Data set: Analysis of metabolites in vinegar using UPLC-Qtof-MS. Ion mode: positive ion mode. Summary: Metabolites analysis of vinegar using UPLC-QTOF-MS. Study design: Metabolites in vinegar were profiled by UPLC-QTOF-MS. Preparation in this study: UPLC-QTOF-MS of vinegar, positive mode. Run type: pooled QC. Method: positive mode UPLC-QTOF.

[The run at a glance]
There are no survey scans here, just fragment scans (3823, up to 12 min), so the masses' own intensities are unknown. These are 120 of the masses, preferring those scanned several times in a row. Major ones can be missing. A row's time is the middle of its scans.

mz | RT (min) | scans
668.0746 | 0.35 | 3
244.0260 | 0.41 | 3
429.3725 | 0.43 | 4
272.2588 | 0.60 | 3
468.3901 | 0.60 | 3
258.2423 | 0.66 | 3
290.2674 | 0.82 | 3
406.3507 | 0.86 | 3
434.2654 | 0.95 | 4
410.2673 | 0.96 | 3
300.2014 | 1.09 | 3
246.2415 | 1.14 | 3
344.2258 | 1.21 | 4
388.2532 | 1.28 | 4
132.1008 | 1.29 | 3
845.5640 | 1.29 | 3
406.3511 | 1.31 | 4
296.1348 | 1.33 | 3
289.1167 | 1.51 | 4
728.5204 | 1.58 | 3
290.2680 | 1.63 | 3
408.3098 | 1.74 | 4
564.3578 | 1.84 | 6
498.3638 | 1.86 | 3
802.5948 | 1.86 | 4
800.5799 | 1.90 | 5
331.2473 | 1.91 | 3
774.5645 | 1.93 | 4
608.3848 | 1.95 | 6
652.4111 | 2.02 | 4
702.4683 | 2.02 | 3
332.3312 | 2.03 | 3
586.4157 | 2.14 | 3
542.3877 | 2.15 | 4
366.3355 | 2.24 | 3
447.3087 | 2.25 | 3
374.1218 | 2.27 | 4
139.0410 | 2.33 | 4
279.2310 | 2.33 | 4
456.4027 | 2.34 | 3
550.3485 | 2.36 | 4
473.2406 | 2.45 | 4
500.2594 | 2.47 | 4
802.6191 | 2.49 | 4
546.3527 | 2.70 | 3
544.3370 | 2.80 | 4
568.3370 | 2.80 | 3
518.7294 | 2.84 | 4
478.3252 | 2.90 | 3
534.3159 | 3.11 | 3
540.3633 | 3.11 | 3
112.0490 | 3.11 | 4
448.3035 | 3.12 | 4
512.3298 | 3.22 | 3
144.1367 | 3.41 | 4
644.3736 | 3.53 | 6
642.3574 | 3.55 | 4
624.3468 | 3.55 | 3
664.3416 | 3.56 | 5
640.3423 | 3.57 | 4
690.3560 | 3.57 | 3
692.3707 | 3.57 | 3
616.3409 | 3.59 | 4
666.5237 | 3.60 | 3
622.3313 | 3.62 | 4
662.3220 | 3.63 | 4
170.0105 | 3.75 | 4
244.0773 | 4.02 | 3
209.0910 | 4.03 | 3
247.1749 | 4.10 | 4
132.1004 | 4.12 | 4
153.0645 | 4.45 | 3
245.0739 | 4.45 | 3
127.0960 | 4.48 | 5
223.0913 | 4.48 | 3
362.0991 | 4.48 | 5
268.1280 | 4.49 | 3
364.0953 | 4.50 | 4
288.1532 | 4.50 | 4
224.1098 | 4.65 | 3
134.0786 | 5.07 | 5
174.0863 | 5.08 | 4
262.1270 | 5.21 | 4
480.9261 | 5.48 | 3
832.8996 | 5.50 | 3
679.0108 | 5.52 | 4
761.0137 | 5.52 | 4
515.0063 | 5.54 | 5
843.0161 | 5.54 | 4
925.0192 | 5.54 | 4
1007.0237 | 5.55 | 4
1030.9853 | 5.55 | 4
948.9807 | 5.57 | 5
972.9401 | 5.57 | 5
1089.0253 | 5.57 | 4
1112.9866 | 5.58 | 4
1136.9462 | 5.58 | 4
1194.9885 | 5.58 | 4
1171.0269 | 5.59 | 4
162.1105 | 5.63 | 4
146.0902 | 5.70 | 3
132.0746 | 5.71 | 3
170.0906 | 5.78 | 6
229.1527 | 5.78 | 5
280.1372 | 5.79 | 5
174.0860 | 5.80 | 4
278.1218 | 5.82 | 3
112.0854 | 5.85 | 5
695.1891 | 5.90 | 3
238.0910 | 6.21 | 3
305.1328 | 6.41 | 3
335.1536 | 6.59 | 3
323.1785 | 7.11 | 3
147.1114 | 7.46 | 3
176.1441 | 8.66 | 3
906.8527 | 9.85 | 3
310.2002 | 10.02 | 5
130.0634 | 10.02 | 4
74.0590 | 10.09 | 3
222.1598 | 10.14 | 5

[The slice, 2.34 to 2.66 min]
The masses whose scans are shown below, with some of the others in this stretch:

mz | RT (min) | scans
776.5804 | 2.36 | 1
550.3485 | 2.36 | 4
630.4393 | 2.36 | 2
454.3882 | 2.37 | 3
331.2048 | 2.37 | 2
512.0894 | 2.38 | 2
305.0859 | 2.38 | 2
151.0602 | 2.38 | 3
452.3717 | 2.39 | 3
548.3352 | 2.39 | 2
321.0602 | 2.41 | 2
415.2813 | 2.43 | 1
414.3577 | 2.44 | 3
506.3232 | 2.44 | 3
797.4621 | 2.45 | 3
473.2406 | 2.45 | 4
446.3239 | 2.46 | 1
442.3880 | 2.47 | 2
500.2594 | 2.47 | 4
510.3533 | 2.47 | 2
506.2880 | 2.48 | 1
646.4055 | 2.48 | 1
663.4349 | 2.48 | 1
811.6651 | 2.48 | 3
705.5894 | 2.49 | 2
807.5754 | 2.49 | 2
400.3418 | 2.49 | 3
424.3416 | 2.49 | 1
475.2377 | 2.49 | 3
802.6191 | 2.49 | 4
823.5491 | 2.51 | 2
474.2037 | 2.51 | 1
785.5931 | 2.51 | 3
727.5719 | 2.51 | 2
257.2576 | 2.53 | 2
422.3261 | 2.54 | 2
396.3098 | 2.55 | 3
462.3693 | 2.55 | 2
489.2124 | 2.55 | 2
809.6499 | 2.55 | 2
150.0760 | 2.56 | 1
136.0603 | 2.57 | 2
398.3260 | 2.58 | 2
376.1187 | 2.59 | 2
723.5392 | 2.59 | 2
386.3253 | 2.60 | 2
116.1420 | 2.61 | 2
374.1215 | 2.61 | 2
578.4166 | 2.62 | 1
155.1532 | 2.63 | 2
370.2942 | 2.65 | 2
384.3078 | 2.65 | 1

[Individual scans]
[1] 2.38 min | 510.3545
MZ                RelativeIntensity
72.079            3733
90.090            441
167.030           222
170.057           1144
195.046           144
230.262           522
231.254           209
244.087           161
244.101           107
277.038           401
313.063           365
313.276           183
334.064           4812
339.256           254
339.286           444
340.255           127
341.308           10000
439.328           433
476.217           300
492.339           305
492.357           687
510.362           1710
Ion C25H53NO7P+, likely [M+H]+ of C25H52NO7P; structure open. (p = 0.79). Class: Glycerophospholipids.
Structure candidates for C25H52NO7P [M+H]+, most likely first:
- CCCCCCCCCCCCCCCCCC(=O)OCC(O)COP(=O)(O)OCCN(C)C, p=0.43
- CCCCCCCCCCCCCCCCCC(=O)OC(CO)COP(=O)(O)OCCN(C)C, p=0.15
- CCCCCCCCCCCCCCCCOCC(COP(=O)(O)OCCN(C)C)OC(C)=O, p=0.04
- not listed, p=0.38
Fragment ions:
- 339.286 = C21H39O3+
- 170.057 = C4H13NO4P+
- 90.090 = C4H12NO+
- 72.079 = C4H10N+

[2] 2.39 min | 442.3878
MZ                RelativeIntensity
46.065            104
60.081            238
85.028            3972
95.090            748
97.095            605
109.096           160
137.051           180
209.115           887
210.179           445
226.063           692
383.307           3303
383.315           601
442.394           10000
[M+H]+ of CAR 19:0, C26H51NO4 (rule-based lipid annotation).
Fragment ions:
- 383.315 = C23H43O4+ (loss of C3H9N)
- 209.115 = C12H17O3+
- 85.028 = C4H5O2+
- 60.081 = C3H10N+

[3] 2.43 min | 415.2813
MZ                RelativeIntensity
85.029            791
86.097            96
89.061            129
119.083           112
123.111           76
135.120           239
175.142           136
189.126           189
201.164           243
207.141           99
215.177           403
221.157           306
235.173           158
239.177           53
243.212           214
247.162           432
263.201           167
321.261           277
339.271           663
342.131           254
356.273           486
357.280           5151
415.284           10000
Tentatively Deoxycholic acid, CC(CCC(=O)O)C1CCC2C3CCC4CC(O)CCC4(C)C3CC(O)C12C or a related isomer (C24H40O4, [M+Na]+). (p = 0.55). Class: Steroids and steroid derivatives.
Structure candidates for C24H40O4 [M+Na]+, most likely first:
- Deoxycholic acid, CC(CCC(=O)O)C1CCC2C3CCC4CC(O)CCC4(C)C3CC(O)C12C, p=0.11
- ChenoDeoxyCholic acid, CC(CCC(=O)O)C1CCC2C3C(O)CC4CC(O)CCC4(C)C3CCC12C, p=0.04
- 11beta,12beta-Dihydroxy-5beta-cholan-24-oic Acid, CC(CCC(=O)O)C1CCC2C3CCC4CCCCC4(C)C3C(O)C(O)C12C, p=0.04
- 2beta,3alpha-Dihydroxy-5beta-cholan-24-oic Acid, CC(CCC(=O)O)C1CCC2C3CCC4CC(O)C(O)CC4(C)C3CCC12C, p=0.03
- not listed, p=0.78
Fragment ions:
- 415.284 = C24H40NaO4+ (precursor)
- 357.280 = C24H37O2+
- 201.164 = C15H21+
- 85.029 = C4H5O2+

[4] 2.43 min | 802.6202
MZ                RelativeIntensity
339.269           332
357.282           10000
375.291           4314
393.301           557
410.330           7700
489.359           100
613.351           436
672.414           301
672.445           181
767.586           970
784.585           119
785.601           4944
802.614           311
Comes out with scan 3, and together they fit one molecule, C24H40O4, as [M+Na]+ there and [2M+NH4]+ here. So this ion is probably C48H84NO8+.
Fragment ions:
- 802.614 = C48H84NO8+ (precursor)
- 767.586 = C48H79O7+ (loss of H2O + NH3)

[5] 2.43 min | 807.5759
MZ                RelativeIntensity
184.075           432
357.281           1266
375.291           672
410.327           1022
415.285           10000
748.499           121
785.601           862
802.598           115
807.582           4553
Comes out with scan 3, and together they fit one molecule, C24H40O4, as [M+Na]+ there and [2M+Na]+ here. That would make the ion C48H80NaO8+.
Fragment ions:
- 415.285 = C26H39O4+
- 375.291 = C24H39O3+

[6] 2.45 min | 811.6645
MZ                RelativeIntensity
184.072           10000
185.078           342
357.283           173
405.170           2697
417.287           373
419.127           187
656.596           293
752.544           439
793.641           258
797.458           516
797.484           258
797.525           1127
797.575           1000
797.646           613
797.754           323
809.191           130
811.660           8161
Lipid: SM 42:3;O2 (C47H91N2O6P, [M+H]+). Sum composition; the individual chains are not resolved.
Fragment ions:
- 811.660 = C47H92N2O6P+ (precursor)
- 797.646 = C46H90N2O6P+ (loss of CH2)
- 184.072 = C5H15NO4P+

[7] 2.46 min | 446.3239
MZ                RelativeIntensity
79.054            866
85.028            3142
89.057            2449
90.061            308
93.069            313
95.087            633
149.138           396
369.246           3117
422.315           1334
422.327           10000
Probably CAR 18:2, C25H45NO4, as [M+Na]+. Another ion of the same compound would help confirm this. (p = 0.77).
Fragment ions:
- 422.327 = C25H44NO4+ (loss of HNa)
- 95.087 = C7H11+
- 85.028 = C4H5O2+
- 79.054 = C6H7+

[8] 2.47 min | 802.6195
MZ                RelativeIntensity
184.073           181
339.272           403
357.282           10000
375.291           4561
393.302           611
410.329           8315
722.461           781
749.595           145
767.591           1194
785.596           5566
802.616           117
Appears at about the same time as scan 3, and together they fit one molecule, C24H40O4, as [M+Na]+ there and [2M+NH4]+ here. That would make the ion C48H84NO8+.
Fragment ions:
- 802.616 = C48H84NO8+ (precursor)
- 785.596 = C48H81O8+ (loss of NH3)

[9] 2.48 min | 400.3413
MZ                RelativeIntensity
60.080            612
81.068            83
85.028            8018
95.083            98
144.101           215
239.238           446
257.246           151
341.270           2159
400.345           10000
The ion is C23H46NO4+. (p = 1.00). Class: Fatty Acyls.
Fragment ions:
- 341.270 = C20H37O4+ (loss of C3H9N)
- 239.238 = C16H31O+
- 85.028 = C4H5O2+
- 60.080 = C3H10N+

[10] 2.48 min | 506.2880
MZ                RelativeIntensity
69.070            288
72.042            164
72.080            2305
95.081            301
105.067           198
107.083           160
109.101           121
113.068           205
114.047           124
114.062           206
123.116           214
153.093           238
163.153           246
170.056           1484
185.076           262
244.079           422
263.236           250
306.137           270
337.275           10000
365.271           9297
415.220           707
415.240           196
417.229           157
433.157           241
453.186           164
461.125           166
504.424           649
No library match. Formula: undetermined. Neutral losses: C2H8NO4P to 365.271. By mass alone: 72.080 C4H10N+.

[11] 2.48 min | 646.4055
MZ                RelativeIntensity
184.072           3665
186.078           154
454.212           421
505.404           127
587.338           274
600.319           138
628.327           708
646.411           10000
Probably PS O-27:3, C33H60NO9P, as [M+H]+. (p = 0.72).
Fragment ions:
- 646.411 = C33H61NO9P+ (precursor)
- 454.212 = C19H37NO9P+
- 184.072 = C5H15NO4P+

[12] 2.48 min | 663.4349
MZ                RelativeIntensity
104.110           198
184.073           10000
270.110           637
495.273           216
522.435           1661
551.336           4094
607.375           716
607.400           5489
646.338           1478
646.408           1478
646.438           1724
Appears at about the same time as scan 11, and together they fit one molecule, C33H60NO9P, as [M+H]+ there and [M+NH4]+ here. Without that clue: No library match. Formula candidates: C33H63N2O11+, score 0.18. Neutral losses: NH3 to 646.408.

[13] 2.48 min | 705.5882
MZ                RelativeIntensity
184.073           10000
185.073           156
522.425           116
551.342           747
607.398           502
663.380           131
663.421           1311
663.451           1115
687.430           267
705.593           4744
sphingomyelin; SM 34:0;O2; C39H81N2O6P; [M+H]+.

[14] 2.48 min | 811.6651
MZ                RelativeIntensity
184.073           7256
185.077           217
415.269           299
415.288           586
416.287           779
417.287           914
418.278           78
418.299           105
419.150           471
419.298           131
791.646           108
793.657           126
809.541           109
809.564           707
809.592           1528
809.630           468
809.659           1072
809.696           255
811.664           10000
Lipid: SM 42:3;O2 (C47H91N2O6P, [M+H]+). Sum composition; the individual chains are not resolved.

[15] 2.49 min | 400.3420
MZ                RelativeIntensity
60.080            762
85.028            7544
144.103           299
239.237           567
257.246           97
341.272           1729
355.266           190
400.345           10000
The ion is C23H46NO4+. (p = 1.00).
Fragment ions:
- 239.237 = C16H31O+
- 85.028 = C4H5O2+
- 60.080 = C3H10N+

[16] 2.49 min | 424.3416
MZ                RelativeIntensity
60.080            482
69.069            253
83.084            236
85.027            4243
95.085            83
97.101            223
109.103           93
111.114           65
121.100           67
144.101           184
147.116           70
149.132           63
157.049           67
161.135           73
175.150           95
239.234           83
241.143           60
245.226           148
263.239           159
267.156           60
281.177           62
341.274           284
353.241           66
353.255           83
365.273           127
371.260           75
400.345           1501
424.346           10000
Elutes with scan 7, and together they fit one molecule, C25H45NO4, as [M+Na]+ there and [M+H]+ here. Without that clue: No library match. Formula: undetermined. By mass alone: 97.101 C7H13+, 83.084 C6H11+, 69.069 C5H9+, 60.080 C3H10N+.

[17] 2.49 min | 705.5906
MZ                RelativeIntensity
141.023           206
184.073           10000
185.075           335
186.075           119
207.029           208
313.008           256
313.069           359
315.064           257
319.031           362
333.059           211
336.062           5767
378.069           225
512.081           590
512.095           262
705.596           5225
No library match. Formula candidates: C39H82N2O6P+, score 0.08.

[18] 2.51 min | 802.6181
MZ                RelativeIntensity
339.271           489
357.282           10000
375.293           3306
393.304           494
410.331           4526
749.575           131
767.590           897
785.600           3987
Comes out with scan 3, and together they fit one molecule, C24H40O4, as [M+Na]+ there and [2M+NH4]+ here. So this ion is probably C48H84NO8+.

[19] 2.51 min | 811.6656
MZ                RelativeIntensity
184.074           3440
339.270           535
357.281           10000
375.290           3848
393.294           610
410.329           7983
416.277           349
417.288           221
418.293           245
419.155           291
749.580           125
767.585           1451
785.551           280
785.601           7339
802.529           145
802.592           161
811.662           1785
Best ion formula, uncertain: C47H92N2O6P+. This scan alone may not settle the call.

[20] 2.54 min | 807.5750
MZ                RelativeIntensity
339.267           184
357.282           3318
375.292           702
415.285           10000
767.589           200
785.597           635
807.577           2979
Appears at about the same time as scan 3, and the two masses fit one molecule, C24H40O4, as [M+Na]+ there and [2M+Na]+ here. The ion is then C48H80NaO8+.
Fragment ions:
- 807.577 = C48H80NaO8+ (precursor)
- 415.285 = C26H39O4+

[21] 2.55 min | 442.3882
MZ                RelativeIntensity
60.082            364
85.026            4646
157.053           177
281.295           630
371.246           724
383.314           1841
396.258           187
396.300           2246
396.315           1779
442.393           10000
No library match. Formula: undetermined. Neutral losses: C3H9N to 383.314. By mass alone: 60.082 C3H10N+.

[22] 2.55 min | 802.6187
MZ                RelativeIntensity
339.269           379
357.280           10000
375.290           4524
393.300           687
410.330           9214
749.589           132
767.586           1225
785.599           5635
Comes out with scan 3, and the two masses fit one molecule, C24H40O4, as [M+Na]+ there and [2M+NH4]+ here. So this ion is probably C48H84NO8+.
Fragment ions:
- 767.586 = C48H79O7+ (loss of H2O + NH3)
- 393.300 = C24H41O4+
- 357.280 = C24H37O2+

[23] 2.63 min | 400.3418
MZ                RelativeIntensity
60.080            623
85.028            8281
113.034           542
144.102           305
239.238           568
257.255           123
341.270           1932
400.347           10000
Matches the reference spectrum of CAR 16:0: C23H45NO4, ion [M+H]+.
Fragment ions:
- 341.270 = C20H37O4+ (loss of C3H9N)
- 239.238 = C16H31O+
- 144.102 = C7H14NO2+
- 85.028 = C4H5O2+
- 60.080 = C3H10N+

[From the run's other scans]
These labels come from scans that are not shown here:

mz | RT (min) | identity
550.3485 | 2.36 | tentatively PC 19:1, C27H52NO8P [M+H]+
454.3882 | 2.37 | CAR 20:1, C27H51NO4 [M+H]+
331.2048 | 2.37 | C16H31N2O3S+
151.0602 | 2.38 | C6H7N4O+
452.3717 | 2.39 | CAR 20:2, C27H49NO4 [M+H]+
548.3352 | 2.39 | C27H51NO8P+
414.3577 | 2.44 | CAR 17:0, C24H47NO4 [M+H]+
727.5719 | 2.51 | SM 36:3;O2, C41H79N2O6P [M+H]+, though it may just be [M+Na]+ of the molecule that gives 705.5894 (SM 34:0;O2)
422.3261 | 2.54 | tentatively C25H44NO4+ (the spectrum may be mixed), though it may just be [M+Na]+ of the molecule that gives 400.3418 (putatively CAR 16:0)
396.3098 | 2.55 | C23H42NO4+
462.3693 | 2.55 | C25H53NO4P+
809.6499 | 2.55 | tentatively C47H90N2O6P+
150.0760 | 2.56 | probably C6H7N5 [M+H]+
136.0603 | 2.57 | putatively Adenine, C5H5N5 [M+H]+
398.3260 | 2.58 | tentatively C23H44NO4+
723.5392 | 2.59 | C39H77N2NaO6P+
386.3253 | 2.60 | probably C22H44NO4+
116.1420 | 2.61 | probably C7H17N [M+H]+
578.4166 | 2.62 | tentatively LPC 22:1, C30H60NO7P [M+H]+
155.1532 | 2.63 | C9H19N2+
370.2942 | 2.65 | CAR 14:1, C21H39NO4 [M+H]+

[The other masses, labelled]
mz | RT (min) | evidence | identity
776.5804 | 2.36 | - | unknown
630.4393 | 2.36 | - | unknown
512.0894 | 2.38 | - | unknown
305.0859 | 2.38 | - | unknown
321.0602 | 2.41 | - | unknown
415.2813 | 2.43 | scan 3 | tentatively Deoxycholic acid or an isomer, C24H40O4 [M+Na]+
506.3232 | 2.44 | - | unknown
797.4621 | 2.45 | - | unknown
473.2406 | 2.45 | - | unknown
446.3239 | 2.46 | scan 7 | likely CAR 18:2, C25H45NO4 [M+Na]+
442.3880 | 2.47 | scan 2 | CAR 19:0, C26H51NO4 [M+H]+
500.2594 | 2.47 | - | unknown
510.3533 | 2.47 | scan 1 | probably C25H52NO7P [M+H]+
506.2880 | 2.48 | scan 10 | unknown
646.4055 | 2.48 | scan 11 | likely PS O-27:3, C33H60NO9P [M+H]+
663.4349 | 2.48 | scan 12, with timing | probably [M+NH4]+ of the molecule that gives 646.4055 (likely PS O-27:3)
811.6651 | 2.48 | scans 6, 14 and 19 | SM 42:3;O2, C47H91N2O6P [M+H]+
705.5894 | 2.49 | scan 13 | SM 34:0;O2, C39H81N2O6P [M+H]+
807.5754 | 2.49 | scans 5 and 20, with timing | probably [2M+Na]+ of the molecule that gives 415.2813 (tentatively Deoxycholic acid or an isomer)
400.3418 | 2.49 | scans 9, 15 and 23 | putatively CAR 16:0, C23H45NO4 [M+H]+
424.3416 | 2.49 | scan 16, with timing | probably [M+H]+ of the molecule that gives 446.3239 (likely CAR 18:2)
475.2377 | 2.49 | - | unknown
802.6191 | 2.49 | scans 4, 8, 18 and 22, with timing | probably [2M+NH4]+ of the molecule that gives 415.2813 (tentatively Deoxycholic acid or an isomer)
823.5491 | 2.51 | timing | probably [2M+K]+ of the molecule that gives 415.2813 (tentatively Deoxycholic acid or an isomer)
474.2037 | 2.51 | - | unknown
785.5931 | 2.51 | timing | probably [2M+H]+ of the molecule that gives 415.2813 (tentatively Deoxycholic acid or an isomer)
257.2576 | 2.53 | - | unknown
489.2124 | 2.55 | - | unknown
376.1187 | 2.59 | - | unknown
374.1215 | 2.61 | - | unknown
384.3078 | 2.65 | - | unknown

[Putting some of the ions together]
- At 2.43 min, 5 masses probably come from one molecule, tentatively Deoxycholic acid or an isomer (C24H40O4): 415.2813 [M+Na]+, 785.5931 [2M+H]+, 807.5754 [2M+Na]+, 802.6191 [2M+NH4]+ and 823.5491 [2M+K]+.
- At 2.46 min, 2 masses probably come from one molecule, likely CAR 18:2 (C25H45NO4): 446.3239 [M+Na]+ and 424.3416 [M+H]+.
- At 2.48 min, 2 masses probably come from one molecule, likely PS O-27:3 (C33H60NO9P): 646.4055 [M+H]+ and 663.4349 [M+NH4]+.